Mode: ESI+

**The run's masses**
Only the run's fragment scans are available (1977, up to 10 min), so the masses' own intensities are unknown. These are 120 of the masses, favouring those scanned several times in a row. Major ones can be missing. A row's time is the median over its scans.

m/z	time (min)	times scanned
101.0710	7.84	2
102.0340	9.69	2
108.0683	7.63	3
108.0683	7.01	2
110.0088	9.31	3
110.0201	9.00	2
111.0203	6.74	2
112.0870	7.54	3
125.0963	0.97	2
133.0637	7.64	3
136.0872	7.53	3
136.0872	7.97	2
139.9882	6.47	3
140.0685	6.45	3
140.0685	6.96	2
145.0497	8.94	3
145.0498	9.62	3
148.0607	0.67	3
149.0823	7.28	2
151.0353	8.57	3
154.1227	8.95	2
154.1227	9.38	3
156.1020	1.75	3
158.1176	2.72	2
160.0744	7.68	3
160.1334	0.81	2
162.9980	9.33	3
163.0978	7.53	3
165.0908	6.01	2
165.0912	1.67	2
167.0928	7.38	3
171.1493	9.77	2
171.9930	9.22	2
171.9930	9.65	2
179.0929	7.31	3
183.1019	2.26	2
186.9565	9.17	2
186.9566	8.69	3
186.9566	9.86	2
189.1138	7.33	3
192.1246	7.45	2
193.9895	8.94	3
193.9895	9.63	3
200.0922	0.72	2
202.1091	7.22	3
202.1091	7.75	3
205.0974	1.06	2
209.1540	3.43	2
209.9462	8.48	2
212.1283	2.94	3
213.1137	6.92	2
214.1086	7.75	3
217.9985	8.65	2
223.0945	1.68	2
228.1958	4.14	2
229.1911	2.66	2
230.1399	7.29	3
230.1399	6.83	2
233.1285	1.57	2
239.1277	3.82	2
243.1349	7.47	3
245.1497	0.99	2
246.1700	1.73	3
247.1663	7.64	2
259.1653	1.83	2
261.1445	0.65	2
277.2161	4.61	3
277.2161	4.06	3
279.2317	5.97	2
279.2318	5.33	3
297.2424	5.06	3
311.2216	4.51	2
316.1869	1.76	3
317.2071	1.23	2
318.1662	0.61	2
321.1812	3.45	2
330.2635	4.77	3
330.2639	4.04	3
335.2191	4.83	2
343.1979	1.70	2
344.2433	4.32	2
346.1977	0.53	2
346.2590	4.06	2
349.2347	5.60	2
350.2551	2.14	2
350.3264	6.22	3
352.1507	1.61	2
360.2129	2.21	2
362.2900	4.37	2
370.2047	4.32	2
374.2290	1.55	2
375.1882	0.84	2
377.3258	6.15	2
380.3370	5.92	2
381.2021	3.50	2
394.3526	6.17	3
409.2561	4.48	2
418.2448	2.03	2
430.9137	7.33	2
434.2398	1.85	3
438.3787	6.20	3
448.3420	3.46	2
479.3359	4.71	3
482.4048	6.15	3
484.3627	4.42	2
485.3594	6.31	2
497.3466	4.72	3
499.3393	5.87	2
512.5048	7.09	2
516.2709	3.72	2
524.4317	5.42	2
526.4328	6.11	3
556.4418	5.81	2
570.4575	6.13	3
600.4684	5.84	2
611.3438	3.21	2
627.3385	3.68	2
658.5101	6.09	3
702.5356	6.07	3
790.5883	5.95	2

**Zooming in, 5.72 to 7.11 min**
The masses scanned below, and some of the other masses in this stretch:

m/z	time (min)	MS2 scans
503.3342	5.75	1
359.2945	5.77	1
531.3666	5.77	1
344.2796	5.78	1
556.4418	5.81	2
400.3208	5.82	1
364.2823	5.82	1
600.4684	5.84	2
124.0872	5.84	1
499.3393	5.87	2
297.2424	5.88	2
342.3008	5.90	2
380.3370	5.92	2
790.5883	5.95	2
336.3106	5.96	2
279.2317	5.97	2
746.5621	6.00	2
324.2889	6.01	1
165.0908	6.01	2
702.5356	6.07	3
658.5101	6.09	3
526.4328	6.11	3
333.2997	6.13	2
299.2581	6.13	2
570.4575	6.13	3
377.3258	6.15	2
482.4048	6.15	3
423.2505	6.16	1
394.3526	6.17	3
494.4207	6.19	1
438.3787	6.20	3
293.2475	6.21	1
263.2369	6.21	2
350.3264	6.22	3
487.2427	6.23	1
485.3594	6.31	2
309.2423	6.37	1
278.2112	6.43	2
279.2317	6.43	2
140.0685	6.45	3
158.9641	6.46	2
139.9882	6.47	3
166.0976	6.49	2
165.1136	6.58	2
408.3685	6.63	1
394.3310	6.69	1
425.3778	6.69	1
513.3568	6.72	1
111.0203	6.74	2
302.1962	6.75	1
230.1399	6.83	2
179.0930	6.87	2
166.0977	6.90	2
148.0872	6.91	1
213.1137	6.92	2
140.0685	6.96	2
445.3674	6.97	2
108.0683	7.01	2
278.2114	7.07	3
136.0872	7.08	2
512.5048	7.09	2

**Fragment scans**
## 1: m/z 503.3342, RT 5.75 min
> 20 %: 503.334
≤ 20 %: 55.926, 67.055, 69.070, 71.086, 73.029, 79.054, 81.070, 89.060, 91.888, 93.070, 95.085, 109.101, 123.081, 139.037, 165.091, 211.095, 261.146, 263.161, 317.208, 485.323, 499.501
Assigned ions: 317.208 C18H30NaO3+, 211.095 C9H16NaO4+. Tentative composition C28H48NaO6+.

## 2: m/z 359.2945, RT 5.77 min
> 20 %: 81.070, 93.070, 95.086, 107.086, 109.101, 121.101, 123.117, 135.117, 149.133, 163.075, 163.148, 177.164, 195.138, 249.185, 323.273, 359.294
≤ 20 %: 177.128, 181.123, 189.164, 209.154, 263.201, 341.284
Peaks explained: 135.117 C10H15+, 95.086 C7H11+. The ion is C24H39O2+.

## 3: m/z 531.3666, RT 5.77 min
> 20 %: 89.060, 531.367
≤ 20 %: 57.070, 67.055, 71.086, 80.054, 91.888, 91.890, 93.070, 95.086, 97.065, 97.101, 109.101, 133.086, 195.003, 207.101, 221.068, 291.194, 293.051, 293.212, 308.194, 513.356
Precursor loses H2O to 513.356. Fragments with one fitting formula: 109.101 C8H13+, 97.065 C6H9O+, 89.060 C4H9O2+, 71.086 C5H11+, 57.070 C4H9+.

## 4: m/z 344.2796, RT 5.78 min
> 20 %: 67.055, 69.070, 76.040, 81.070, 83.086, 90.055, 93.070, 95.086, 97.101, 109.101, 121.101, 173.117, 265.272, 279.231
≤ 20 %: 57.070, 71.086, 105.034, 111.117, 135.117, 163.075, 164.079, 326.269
Fragment formulas: 95.086 C7H11+, 81.070 C6H9+, 76.040 C2H6NO2+, 69.070 C5H9+. The ion is C19H38NO4+.

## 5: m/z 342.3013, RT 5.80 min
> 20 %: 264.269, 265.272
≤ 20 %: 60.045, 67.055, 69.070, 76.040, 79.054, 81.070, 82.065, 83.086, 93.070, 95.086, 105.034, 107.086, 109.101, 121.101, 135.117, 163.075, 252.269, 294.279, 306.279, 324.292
The precursor loses H4O2 (two waters) to 306.279. Marker ions: 264.269 d18:1 sphingoid base. Level 3: C20H39NO3 | [M+H]+ | Cer 18:1;O2/2:0 or isomer.

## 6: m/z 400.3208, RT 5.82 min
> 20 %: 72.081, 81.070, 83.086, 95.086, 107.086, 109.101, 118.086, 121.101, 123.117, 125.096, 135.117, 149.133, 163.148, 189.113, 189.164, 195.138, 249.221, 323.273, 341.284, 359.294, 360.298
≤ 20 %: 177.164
Tentative composition C26H42NO2+.

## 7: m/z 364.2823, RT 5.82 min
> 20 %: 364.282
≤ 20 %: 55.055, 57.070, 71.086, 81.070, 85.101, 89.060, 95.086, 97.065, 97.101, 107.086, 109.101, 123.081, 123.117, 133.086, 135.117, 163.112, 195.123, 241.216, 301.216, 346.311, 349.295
Elutes with scan 5, and the two masses fit one molecule, C20H39NO3, as [M+H]+ there and [M+Na]+ here. The ion is then C20H39NNaO3+.

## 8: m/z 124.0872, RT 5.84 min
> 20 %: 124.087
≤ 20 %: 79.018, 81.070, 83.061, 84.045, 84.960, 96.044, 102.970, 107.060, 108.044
Assigned ions: 107.060 C6H7N2+, 83.061 C4H7N2+. Tentative composition C6H10N3+.

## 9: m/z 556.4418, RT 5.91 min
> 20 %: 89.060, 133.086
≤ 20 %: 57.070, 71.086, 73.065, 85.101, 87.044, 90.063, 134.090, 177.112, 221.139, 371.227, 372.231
Fragments: 371.227 C16H35O9+, 177.112 C8H17O4+, 133.086 C6H13O3+, 89.060 C4H9O2+, 87.044 C4H7O2+, 57.070 C4H9+. Likely Octaethylene glycol monododecyl ether, CCCCCCCCCCCCOCCOCCOCCOCCOCCOCCOCCOCCO or a close isomer (C28H58O9, [M+NH4]+).

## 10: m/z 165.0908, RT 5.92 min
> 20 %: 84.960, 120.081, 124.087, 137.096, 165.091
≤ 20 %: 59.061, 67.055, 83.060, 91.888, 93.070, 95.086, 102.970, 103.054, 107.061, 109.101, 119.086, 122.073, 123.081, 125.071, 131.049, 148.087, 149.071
Precursor loses CO to 137.096. Fragments with one fitting formula: 148.087 C8H10N3+, 137.096 C9H13O+, 124.087 C6H10N3+, 120.081 C8H10N+, 109.101 C8H13+.

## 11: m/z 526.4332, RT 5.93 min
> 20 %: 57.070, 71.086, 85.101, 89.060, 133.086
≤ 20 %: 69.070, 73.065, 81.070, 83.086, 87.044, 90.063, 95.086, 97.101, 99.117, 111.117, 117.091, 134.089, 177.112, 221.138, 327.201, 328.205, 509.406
Assigned ions: 85.101 C6H13+, 71.086 C5H11+, 57.070 C4H9+. [M+NH4]+ of C27H56O8; a weak lead is CCCCCCCCCCCCCOCCOCCOCCOCCOCCOCCOCCO or something close to it.

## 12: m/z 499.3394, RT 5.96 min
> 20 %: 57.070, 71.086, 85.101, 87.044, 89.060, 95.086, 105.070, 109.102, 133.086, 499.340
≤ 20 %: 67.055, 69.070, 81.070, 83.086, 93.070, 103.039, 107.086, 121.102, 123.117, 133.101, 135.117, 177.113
Tentative composition C29H48NaO5+. This ion alone may not settle the call.

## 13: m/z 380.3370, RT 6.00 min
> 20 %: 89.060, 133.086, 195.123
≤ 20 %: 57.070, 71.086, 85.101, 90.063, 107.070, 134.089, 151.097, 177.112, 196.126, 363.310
Fragment formulas: 195.123 C8H19O5+, 151.097 C6H15O4+, 107.070 C4H11O3+. [M+NH4]+ of C20H42O5; a weak lead is 3,6,9,12-Tetraoxatetracosan-1-ol, CCCCCCCCCCCCOCCOCCOCCOCCO or something close to it.

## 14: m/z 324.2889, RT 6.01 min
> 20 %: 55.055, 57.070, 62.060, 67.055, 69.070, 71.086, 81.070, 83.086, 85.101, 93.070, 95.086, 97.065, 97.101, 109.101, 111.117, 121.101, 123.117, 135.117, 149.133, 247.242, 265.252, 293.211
Fragments: 71.086 C5H11+, 62.060 C2H8NO+, 57.070 C4H9+. Lipid: NAE 18:2 (C20H37NO2, [M+H]+).

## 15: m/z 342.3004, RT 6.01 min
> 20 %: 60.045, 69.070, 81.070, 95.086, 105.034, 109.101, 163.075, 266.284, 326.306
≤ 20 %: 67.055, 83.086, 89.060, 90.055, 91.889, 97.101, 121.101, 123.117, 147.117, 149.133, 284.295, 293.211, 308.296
Fragments: 266.284 C18H36N+, 109.101 C8H13+, 105.034 C7H5O+, 95.086 C7H11+, 81.070 C6H9+, 60.045 C2H6NO+. The ion is C20H40NO3+.

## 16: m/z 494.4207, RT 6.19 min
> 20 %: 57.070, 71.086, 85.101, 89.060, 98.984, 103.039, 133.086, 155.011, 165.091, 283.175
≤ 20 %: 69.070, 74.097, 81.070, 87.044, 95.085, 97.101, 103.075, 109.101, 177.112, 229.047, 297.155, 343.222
Fragments with one fitting formula: 133.086 C6H13O3+, 103.039 C4H7O3+, 89.060 C4H9O2+, 71.086 C5H11+, 57.070 C4H9+.

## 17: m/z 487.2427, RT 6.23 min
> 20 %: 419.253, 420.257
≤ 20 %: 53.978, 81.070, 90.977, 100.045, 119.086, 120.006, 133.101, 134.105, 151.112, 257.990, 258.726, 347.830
Fragments with one fitting formula: 133.101 C10H13+, 119.086 C9H11+, 81.070 C6H9+.

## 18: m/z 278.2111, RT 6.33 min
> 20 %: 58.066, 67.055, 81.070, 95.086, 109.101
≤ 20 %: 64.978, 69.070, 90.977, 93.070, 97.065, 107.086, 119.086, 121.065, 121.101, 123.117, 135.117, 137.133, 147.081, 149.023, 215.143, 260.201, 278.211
Assigned ions: 95.086 C7H11+, 81.070 C6H9+, 67.055 C5H7+, 58.066 C3H8N+. Likely Venlafaxine, COc1ccc(C(CN(C)C)C2(O)CCCCC2)cc1 or a close isomer (C17H27NO2, [M+H]+).
Candidates for C17H27NO2 [M+H]+, with the chance of each:
- Venlafaxine, COc1ccc(C(CN(C)C)C2(O)CCCCC2)cc1: 0.44
- COc1cccc(C2(O)CCCCCC2CN(C)C)c1: 0.04
- none of these: 0.52

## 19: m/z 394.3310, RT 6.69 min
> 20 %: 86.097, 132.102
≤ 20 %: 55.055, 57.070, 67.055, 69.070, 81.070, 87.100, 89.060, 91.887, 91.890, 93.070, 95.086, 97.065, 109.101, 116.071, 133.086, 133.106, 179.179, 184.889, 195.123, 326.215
Peaks explained: 132.102 C6H14NO2+, 97.065 C6H9O+, 95.086 C7H11+, 86.097 C5H12N+, 81.070 C6H9+, 67.055 C5H7+. A weak lead: FA 18:2 amide of leucine, C24H43NO3, [M+H]+.

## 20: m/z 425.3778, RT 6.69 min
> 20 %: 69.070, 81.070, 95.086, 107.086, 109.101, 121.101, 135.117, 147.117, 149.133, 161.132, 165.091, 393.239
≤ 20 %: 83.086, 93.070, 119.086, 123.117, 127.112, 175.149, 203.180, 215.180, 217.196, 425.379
Assigned ions: 109.101 C8H13+, 95.086 C7H11+, 81.070 C6H9+. The ion is C30H49O+.

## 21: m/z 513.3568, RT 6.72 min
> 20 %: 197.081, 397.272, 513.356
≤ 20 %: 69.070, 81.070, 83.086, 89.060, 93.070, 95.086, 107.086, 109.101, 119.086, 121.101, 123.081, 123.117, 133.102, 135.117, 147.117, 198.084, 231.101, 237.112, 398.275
Tentative composition C32H49O5+. A better scan would help confirm this.

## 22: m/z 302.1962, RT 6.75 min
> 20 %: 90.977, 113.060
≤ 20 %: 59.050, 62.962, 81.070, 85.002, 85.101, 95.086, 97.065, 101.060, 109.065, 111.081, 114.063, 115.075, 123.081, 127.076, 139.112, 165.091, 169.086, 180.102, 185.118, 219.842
Assigned product ions: 169.086 C9H13O3+, 139.112 C9H15O+, 127.076 C7H11O2+, 123.081 C8H11O+, 113.060 C6H9O2+, 97.065 C6H9O+. Ion C15H28NO5+, likely [M+NH4]+ of C15H24O5; structure open.

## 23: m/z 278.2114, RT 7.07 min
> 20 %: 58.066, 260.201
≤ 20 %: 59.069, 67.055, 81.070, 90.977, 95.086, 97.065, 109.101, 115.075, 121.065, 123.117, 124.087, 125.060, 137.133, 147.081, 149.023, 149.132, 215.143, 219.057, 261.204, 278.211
Fragment formulas: 260.201 C17H26NO+, 58.066 C3H8N+. Likely Venlafaxine, COc1ccc(C(CN(C)C)C2(O)CCCCC2)cc1 or a close isomer (C17H27NO2, [M+H]+).
Candidates for C17H27NO2 [M+H]+, with the chance of each:
- Venlafaxine, COc1ccc(C(CN(C)C)C2(O)CCCCC2)cc1: 0.44
- COc1cccc(C2(O)CCCCCC2CN(C)C)c1: 0.04
- none of these: 0.52

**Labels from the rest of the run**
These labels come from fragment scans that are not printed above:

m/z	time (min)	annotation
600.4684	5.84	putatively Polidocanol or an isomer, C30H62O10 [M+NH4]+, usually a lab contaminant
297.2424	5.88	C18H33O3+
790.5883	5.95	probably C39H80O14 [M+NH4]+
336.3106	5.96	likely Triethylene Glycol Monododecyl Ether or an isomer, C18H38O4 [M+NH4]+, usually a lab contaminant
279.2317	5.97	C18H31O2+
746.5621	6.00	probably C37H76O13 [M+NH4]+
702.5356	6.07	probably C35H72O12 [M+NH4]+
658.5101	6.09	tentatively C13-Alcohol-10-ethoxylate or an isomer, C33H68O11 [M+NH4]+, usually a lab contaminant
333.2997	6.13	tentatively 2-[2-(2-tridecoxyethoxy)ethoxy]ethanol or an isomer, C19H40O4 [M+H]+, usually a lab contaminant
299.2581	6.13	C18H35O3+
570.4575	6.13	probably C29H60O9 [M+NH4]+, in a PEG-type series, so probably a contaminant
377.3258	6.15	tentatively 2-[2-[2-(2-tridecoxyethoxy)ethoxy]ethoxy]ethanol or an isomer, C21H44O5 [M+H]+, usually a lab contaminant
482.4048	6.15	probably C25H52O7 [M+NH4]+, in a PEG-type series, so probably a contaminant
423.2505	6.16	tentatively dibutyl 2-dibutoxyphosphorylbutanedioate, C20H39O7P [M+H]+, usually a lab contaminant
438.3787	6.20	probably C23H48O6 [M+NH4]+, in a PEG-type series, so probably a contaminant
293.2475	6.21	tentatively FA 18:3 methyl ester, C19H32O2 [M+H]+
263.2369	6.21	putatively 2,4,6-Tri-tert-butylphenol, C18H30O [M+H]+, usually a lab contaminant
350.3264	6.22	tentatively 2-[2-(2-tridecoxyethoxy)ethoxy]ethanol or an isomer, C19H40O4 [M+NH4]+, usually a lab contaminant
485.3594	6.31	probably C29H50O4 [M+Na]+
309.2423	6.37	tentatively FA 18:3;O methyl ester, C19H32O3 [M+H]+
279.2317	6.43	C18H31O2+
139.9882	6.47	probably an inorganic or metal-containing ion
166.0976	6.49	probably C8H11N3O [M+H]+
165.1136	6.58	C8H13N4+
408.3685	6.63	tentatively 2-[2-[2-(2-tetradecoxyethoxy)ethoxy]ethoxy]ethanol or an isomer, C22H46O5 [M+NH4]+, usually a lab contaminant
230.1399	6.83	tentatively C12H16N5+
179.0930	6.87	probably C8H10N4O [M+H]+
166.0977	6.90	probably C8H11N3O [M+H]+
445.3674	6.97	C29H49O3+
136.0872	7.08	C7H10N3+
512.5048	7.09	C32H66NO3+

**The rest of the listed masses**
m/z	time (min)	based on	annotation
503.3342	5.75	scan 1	tentatively C28H48NaO6+
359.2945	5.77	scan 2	C24H39O2+
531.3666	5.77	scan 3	unknown
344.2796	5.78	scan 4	C19H38NO4+
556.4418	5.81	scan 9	likely Octaethylene glycol monododecyl ether or an isomer, C28H58O9 [M+NH4]+, usually a lab contaminant
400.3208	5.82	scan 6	tentatively C26H42NO2+
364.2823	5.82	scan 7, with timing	probably [M+Na]+ of the molecule that gives 342.3008 (tentatively Cer 18:1;O2/2:0 or an isomer)
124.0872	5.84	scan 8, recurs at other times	tentatively C6H10N3+ (perhaps background, or a peak's tail)
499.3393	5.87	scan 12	tentatively C29H48NaO5+
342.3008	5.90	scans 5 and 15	tentatively Cer 18:1;O2/2:0 or an isomer, C20H39NO3 [M+H]+
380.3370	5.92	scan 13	tentatively 3,6,9,12-Tetraoxatetracosan-1-ol or an isomer, C20H42O5 [M+NH4]+, usually a lab contaminant
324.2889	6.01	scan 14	NAE 18:2, C20H37NO2 [M+H]+
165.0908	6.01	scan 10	unknown
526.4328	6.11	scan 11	tentatively CCCCCCCCCCCCCOCCOCCOCCOCCOCCOCCOCCO or an isomer, C27H56O8 [M+NH4]+, usually a lab contaminant
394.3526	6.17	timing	probably [M+NH4]+ of the molecule that gives 377.3258 (C21H44O5), usually a lab contaminant
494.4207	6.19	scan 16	unknown
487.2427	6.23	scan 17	unknown
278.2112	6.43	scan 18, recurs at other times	likely Venlafaxine or an isomer, C17H27NO2 [M+H]+ (perhaps background, or a peak's tail)
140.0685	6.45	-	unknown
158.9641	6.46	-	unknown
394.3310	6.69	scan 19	tentatively FA 18:2 amide of leucine, C24H43NO3 [M+H]+
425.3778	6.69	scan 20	C30H49O+
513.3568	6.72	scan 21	tentatively C32H49O5+
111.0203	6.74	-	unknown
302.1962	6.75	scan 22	probably C15H24O5 [M+NH4]+
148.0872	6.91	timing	probably [M+H-H2O]+ of the molecule that gives 166.0977 (C8H11N3O)
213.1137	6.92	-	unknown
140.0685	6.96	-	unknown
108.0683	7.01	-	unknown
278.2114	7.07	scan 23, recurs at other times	likely Venlafaxine or an isomer, C17H27NO2 [M+H]+ (perhaps background, or a peak's tail)

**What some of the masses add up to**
- At 5.90 min, 2 masses probably come from one molecule, tentatively Cer 18:1;O2/2:0 or an isomer (C20H39NO3): 342.3008 [M+H]+ and 364.2823 [M+Na]+.
- At 6.15 min, 2 masses probably come from one molecule, tentatively 2-[2-[2-(2-tridecoxyethoxy)ethoxy]ethoxy]ethanol or an isomer (C21H44O5), usually a lab contaminant: 377.3258 [M+H]+ and 394.3526 [M+NH4]+.
- At 6.90 min, 2 masses probably come from one molecule, C8H11N3O: 166.0977 [M+H]+ and 148.0872 [M+H-H2O]+.